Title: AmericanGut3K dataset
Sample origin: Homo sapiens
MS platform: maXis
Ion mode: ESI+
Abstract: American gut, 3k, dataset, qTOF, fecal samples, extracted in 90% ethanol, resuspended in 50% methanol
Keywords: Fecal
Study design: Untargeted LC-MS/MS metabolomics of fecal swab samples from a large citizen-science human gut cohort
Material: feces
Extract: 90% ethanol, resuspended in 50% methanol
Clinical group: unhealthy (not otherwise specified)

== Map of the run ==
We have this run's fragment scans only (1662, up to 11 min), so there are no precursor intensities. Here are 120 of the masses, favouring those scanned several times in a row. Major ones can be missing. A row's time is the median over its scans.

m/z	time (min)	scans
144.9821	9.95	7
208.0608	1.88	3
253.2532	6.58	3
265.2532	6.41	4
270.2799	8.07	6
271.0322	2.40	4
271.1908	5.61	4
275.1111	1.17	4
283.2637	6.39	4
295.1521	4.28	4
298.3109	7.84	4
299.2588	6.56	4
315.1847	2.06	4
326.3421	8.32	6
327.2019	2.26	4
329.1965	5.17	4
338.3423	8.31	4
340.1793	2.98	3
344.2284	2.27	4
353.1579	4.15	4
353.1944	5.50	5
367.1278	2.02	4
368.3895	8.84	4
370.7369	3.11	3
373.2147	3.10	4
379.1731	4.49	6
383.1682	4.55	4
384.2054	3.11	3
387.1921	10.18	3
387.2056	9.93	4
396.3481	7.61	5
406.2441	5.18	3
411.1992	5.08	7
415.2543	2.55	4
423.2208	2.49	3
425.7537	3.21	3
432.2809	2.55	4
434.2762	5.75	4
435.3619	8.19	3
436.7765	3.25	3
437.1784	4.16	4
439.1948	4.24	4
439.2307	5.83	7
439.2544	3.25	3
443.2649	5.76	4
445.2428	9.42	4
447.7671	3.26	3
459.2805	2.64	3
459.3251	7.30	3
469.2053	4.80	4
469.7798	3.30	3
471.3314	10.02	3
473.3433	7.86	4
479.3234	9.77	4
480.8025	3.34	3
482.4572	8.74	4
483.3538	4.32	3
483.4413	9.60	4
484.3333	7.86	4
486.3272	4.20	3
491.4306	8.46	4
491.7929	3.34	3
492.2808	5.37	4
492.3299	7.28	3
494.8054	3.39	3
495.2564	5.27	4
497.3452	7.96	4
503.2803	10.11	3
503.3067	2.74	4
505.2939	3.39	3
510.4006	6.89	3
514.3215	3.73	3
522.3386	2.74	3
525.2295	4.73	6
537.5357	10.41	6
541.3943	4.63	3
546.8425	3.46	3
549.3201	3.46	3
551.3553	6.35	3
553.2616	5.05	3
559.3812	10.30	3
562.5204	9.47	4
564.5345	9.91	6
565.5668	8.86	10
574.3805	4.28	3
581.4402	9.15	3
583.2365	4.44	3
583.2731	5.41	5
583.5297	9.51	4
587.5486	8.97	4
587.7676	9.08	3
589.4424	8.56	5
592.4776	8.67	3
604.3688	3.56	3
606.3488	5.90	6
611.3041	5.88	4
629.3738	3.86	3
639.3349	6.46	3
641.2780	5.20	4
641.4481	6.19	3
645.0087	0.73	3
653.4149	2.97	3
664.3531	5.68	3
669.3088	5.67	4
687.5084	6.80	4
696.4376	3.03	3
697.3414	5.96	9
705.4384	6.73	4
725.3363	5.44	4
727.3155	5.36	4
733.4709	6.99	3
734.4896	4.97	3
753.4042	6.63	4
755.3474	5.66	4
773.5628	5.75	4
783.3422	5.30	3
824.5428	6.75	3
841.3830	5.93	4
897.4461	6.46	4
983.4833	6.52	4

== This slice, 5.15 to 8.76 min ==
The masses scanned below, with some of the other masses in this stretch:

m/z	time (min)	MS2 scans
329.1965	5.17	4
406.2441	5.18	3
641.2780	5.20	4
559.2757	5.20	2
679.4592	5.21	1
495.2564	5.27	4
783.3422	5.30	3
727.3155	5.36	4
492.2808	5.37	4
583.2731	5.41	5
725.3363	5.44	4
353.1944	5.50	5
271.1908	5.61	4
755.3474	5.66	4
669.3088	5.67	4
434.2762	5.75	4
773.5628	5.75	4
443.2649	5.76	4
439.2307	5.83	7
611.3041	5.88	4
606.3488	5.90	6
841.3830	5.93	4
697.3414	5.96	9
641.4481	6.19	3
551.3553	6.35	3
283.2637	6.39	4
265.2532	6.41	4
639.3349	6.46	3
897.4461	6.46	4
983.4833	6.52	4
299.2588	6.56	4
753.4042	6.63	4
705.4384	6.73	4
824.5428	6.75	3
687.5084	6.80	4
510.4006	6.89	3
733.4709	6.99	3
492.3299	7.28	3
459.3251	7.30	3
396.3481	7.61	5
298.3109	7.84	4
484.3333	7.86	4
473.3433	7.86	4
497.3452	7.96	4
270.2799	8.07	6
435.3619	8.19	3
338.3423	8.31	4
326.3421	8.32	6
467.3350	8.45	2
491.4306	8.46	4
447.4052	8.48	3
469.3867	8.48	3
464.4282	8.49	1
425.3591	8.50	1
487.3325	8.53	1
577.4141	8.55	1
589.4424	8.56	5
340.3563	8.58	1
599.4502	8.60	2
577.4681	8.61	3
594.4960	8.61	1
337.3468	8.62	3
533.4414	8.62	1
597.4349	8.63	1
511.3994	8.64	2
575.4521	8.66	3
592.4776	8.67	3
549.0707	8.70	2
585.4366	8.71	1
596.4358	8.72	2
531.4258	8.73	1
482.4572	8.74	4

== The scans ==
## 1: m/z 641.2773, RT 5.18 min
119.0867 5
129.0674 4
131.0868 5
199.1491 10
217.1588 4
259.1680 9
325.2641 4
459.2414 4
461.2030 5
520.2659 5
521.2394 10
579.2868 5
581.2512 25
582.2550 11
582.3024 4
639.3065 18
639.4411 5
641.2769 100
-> Tentative composition C29H46NaO14+.

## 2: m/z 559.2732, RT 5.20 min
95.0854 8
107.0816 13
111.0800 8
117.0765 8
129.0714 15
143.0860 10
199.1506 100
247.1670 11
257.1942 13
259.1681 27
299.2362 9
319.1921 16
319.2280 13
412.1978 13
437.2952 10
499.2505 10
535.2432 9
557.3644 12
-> Tentative composition C27H43O12+. This scan alone may not settle the call. Much of the strong signal is not assigned to this ion.

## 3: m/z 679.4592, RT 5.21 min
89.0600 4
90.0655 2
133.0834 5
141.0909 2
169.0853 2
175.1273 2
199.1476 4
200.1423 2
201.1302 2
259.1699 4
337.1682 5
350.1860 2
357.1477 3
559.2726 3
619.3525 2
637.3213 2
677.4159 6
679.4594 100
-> Tentative composition C33H68NaO12+. This ion alone may not settle the call.

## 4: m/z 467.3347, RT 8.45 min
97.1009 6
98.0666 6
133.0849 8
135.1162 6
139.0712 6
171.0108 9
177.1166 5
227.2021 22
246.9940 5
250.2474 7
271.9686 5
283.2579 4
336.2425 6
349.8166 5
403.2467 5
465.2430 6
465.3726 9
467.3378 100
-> Tentative composition C27H47O6+. This scan alone may not settle the call.

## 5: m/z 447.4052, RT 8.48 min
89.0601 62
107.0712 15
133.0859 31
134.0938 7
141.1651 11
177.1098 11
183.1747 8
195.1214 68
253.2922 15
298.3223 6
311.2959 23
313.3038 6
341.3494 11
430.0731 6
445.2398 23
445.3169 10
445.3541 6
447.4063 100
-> Likely formula C26H54O5 ([M+H]+, ion C26H55O5+). This scan alone may not settle the call.
Chance of each structure for C26H54O5 [M+H]+:
  2-[2-[2-(2-octadecoxyethoxy)ethoxy]ethoxy]ethanol, CCCCCCCCCCCCCCCCCCOCCOCCOCCOCCO, p=0.24
  1-[2-[2-[2-(2-octoxyethoxy)ethoxy]ethoxy]ethoxy]decane, CCCCCCCCCCOCCOCCOCCOCCOCCCCCCCC, p=0.03
  other, p=0.73
Assigned peaks:
  183.1747 C12H23O+
  195.1214 C8H19O5+
  447.4063 C26H55O5+ precursor

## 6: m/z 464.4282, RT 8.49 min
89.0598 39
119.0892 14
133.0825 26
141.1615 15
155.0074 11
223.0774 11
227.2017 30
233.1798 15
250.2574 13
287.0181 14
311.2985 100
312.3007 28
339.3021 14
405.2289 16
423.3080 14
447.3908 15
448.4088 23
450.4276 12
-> Appears at about the same time as scan 5, and the two masses fit one molecule, C26H54O5, as [M+H]+ there and [M+NH4]+ here. The ion is then C26H58NO5+.

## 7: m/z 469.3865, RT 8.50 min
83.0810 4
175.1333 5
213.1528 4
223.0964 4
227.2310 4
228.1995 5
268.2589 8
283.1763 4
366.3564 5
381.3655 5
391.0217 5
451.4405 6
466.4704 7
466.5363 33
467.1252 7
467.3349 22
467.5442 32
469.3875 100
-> Appears at about the same time as scan 5, and together they fit one molecule, C26H54O5, as [M+H]+ there and [M+Na]+ here. That would make the ion C26H54NaO5+.

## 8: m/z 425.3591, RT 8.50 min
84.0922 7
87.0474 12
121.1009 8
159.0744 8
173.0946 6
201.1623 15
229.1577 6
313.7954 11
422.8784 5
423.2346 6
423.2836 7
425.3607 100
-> The ion is C24H50NaO4+. This ion alone may not settle the call.

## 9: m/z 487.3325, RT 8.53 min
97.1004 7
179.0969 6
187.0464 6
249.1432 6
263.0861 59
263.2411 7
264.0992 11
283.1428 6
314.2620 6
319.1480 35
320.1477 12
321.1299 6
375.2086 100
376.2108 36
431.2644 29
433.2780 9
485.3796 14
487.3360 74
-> The ion is C30H48O3P+. This scan alone may not settle the call.

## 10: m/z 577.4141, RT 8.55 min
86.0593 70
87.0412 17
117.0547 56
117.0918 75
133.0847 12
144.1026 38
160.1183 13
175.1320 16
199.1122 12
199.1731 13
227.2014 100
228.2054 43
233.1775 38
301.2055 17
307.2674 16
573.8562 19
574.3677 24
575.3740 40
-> By mass alone: 144.1026 C7H14NO2+, 117.0918 C6H13O2+, 117.0547 C5H9O3+, 86.0593 C4H8NO+. Formula: undetermined. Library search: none.

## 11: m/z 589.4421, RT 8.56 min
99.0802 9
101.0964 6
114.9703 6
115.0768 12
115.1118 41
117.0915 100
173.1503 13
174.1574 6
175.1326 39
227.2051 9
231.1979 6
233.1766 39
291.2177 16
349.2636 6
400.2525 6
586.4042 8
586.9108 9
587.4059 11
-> Tentative composition C36H61O6+. This scan alone may not settle the call.
Assigned peaks:
  99.0802 C6H11O+
  101.0964 C6H13O+
  115.1118 C7H15O+
  117.0915 C6H13O2+
  175.1326 C9H19O3+
  291.2177 C15H31O5+

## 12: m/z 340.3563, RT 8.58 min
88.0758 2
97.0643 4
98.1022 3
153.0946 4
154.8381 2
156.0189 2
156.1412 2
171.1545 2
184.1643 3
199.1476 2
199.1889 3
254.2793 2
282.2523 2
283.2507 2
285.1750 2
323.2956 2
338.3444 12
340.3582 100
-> The ion is C22H46NO+. This scan alone may not settle the call.

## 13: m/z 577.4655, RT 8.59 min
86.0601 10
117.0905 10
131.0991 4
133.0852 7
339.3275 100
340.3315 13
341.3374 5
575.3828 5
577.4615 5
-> Tentative composition C32H65O8+. This scan alone may not settle the call.

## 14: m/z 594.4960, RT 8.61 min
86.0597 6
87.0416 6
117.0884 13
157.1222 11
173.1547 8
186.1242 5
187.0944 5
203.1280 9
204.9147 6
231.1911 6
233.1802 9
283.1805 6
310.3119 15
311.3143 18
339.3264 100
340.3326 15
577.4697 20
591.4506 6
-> Mass differences fit NH3 to 577.4697. By mass alone: 86.0597 C4H8NO+. Formula: undetermined. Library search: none.

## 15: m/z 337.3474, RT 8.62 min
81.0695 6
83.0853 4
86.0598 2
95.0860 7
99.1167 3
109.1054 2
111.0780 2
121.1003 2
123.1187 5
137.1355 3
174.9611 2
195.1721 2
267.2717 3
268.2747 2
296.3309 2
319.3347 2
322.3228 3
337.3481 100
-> Tentative composition C23H45O+. This scan alone may not settle the call.

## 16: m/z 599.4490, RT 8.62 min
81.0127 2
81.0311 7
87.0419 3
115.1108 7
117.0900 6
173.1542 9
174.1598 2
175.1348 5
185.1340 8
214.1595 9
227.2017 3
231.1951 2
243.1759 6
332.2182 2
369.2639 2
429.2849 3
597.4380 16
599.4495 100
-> Tentative composition C34H63O8+. This scan alone may not settle the call.

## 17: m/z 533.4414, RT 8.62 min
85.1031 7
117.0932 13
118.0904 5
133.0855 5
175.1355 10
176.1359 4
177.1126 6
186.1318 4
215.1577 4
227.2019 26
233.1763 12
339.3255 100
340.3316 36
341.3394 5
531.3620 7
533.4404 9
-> Likely formula C30H60O7 ([M+H]+, ion C30H61O7+). This scan alone may not settle the call.
Chance of each structure for C30H60O7 [M+H]+:
  CCCCCCCCCCCCCCCCCCCC(=O)OCCOCCOCCOCCOCCO (in silico), p=0.18
  other, p=0.82
Assigned peaks:
  339.3255 C22H43O2+
  341.3394 C22H45O2+
  533.4404 C30H61O7+ precursor

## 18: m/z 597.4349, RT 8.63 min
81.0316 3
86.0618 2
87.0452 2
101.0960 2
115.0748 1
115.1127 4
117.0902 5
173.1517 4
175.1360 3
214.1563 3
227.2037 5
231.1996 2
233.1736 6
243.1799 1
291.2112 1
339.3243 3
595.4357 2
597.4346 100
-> Tentative composition C32H62NaO8+. This ion alone may not settle the call.

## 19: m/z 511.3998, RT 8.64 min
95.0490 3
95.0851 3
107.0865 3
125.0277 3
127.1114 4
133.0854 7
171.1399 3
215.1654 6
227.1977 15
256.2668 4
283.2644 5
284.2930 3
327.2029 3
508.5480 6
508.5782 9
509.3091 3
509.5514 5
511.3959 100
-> Tentative composition C28H56NaO6+. This scan alone may not settle the call.

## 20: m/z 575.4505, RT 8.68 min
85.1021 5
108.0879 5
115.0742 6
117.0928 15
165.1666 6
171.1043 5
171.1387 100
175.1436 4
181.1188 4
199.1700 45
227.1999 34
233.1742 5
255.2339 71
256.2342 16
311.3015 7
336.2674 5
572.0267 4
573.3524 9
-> The ion is C32H63O8+. This scan alone may not settle the call.
Chance of each structure for C32H62O8 [M+H]+:
  CCCCCCCCCCCC(=O)OCCOCCOCCOCCOCCOC(=O)CCCCCCCCC, p=0.10
  other, p=0.90
Assigned peaks:
  115.0742 C6H11O2+
  171.1387 C10H19O2+
  199.1700 C12H23O2+
  227.1999 C14H27O2+
  233.1742 C12H25O4+

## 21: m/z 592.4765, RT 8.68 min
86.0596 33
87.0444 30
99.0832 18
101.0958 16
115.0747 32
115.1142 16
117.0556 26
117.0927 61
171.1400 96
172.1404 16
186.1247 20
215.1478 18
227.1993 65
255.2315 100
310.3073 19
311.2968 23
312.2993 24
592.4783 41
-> Tentative composition C32H66NO8+. This scan alone may not settle the call.

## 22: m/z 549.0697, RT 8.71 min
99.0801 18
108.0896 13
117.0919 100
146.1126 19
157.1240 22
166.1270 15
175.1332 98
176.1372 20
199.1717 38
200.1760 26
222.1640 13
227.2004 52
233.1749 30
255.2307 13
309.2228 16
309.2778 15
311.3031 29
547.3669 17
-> Formula: undetermined. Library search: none.

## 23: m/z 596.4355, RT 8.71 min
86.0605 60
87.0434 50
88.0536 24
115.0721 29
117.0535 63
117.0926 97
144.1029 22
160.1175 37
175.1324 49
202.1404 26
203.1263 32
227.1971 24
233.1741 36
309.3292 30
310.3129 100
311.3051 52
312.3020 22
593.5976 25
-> By mass alone: 117.0535 C5H9O3+, 87.0434 C4H7O2+, 86.0605 C4H8NO+. Formula: undetermined. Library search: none.

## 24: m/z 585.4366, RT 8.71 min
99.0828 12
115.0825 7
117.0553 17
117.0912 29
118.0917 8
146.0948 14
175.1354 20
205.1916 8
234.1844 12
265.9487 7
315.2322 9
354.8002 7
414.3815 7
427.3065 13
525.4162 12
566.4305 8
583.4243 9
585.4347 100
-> Tentative composition C33H61O8+.

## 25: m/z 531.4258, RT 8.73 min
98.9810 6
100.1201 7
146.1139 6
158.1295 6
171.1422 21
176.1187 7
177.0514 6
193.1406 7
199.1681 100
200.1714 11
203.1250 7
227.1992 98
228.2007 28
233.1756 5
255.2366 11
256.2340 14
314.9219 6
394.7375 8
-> The ion is C30H59O7+. This scan alone may not settle the call.
Assigned peaks:
  199.1681 C12H23O2+
  227.1992 C14H27O2+
  233.1756 C12H25O4+

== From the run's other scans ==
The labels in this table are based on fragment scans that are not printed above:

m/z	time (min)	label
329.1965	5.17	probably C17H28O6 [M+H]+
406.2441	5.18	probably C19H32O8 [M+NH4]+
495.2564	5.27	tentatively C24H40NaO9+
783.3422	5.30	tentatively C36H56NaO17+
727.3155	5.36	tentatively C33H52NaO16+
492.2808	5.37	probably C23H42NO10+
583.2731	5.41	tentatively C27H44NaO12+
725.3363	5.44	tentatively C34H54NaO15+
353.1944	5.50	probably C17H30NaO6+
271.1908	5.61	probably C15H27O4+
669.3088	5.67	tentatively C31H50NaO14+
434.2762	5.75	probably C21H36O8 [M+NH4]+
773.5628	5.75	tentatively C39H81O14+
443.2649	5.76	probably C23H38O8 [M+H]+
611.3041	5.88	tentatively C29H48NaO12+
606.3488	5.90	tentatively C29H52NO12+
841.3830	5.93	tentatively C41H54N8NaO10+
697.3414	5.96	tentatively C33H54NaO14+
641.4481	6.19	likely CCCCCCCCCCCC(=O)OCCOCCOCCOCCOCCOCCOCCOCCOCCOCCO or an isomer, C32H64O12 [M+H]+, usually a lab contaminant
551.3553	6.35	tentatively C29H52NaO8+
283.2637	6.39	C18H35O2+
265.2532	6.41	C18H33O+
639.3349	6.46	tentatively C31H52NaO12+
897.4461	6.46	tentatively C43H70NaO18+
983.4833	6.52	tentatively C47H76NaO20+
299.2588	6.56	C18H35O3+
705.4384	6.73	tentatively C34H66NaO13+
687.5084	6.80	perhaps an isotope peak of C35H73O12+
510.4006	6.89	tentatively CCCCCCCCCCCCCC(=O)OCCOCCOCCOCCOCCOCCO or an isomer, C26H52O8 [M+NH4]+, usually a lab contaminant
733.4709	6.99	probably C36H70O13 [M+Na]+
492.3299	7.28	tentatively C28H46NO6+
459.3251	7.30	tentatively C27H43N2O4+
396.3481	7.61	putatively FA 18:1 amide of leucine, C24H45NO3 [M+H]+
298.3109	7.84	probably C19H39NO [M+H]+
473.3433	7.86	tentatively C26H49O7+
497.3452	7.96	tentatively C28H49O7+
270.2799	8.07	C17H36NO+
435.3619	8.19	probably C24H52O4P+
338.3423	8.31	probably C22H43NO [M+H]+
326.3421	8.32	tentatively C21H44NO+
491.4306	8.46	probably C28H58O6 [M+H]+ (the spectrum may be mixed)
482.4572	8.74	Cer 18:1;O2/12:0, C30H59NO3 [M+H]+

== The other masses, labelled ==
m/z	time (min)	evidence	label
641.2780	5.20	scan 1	tentatively C29H46NaO14+
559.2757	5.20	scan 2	tentatively C27H43O12+ (the spectrum may be mixed)
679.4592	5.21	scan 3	tentatively C33H68NaO12+
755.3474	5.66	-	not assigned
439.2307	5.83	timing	probably [M+Na]+ of the molecule that gives 434.2762 (C21H36O8)
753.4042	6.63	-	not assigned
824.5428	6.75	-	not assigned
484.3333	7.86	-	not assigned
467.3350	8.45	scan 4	tentatively C27H47O6+
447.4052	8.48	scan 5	probably C26H54O5 [M+H]+
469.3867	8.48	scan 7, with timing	probably [M+Na]+ of the molecule that gives 447.4052 (C26H54O5)
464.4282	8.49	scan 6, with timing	probably [M+NH4]+ of the molecule that gives 447.4052 (C26H54O5)
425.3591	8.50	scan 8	probably C24H50NaO4+
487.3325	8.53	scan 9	probably C30H48O3P+
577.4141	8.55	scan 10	not assigned
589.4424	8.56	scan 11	tentatively C36H61O6+
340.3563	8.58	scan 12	probably C22H46NO+
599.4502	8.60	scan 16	tentatively C34H63O8+
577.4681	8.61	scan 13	tentatively C32H65O8+
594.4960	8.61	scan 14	not assigned
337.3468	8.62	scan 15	tentatively C23H45O+
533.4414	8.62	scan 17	probably C30H60O7 [M+H]+
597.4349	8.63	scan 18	tentatively C32H62NaO8+
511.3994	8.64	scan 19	tentatively C28H56NaO6+
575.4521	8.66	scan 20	probably C32H63O8+
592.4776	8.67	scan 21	tentatively C32H66NO8+
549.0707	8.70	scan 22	not assigned
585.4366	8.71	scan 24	tentatively C33H61O8+
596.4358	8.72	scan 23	not assigned
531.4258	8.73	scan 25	probably C30H59O7+

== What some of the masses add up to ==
- At 5.75 min, 2 masses probably come from one molecule, C21H36O8: 434.2762 [M+NH4]+ and 439.2307 [M+Na]+.
- At 8.48 min, 3 masses probably come from one molecule, C26H54O5: 447.4052 [M+H]+, 469.3867 [M+Na]+ and 464.4282 [M+NH4]+.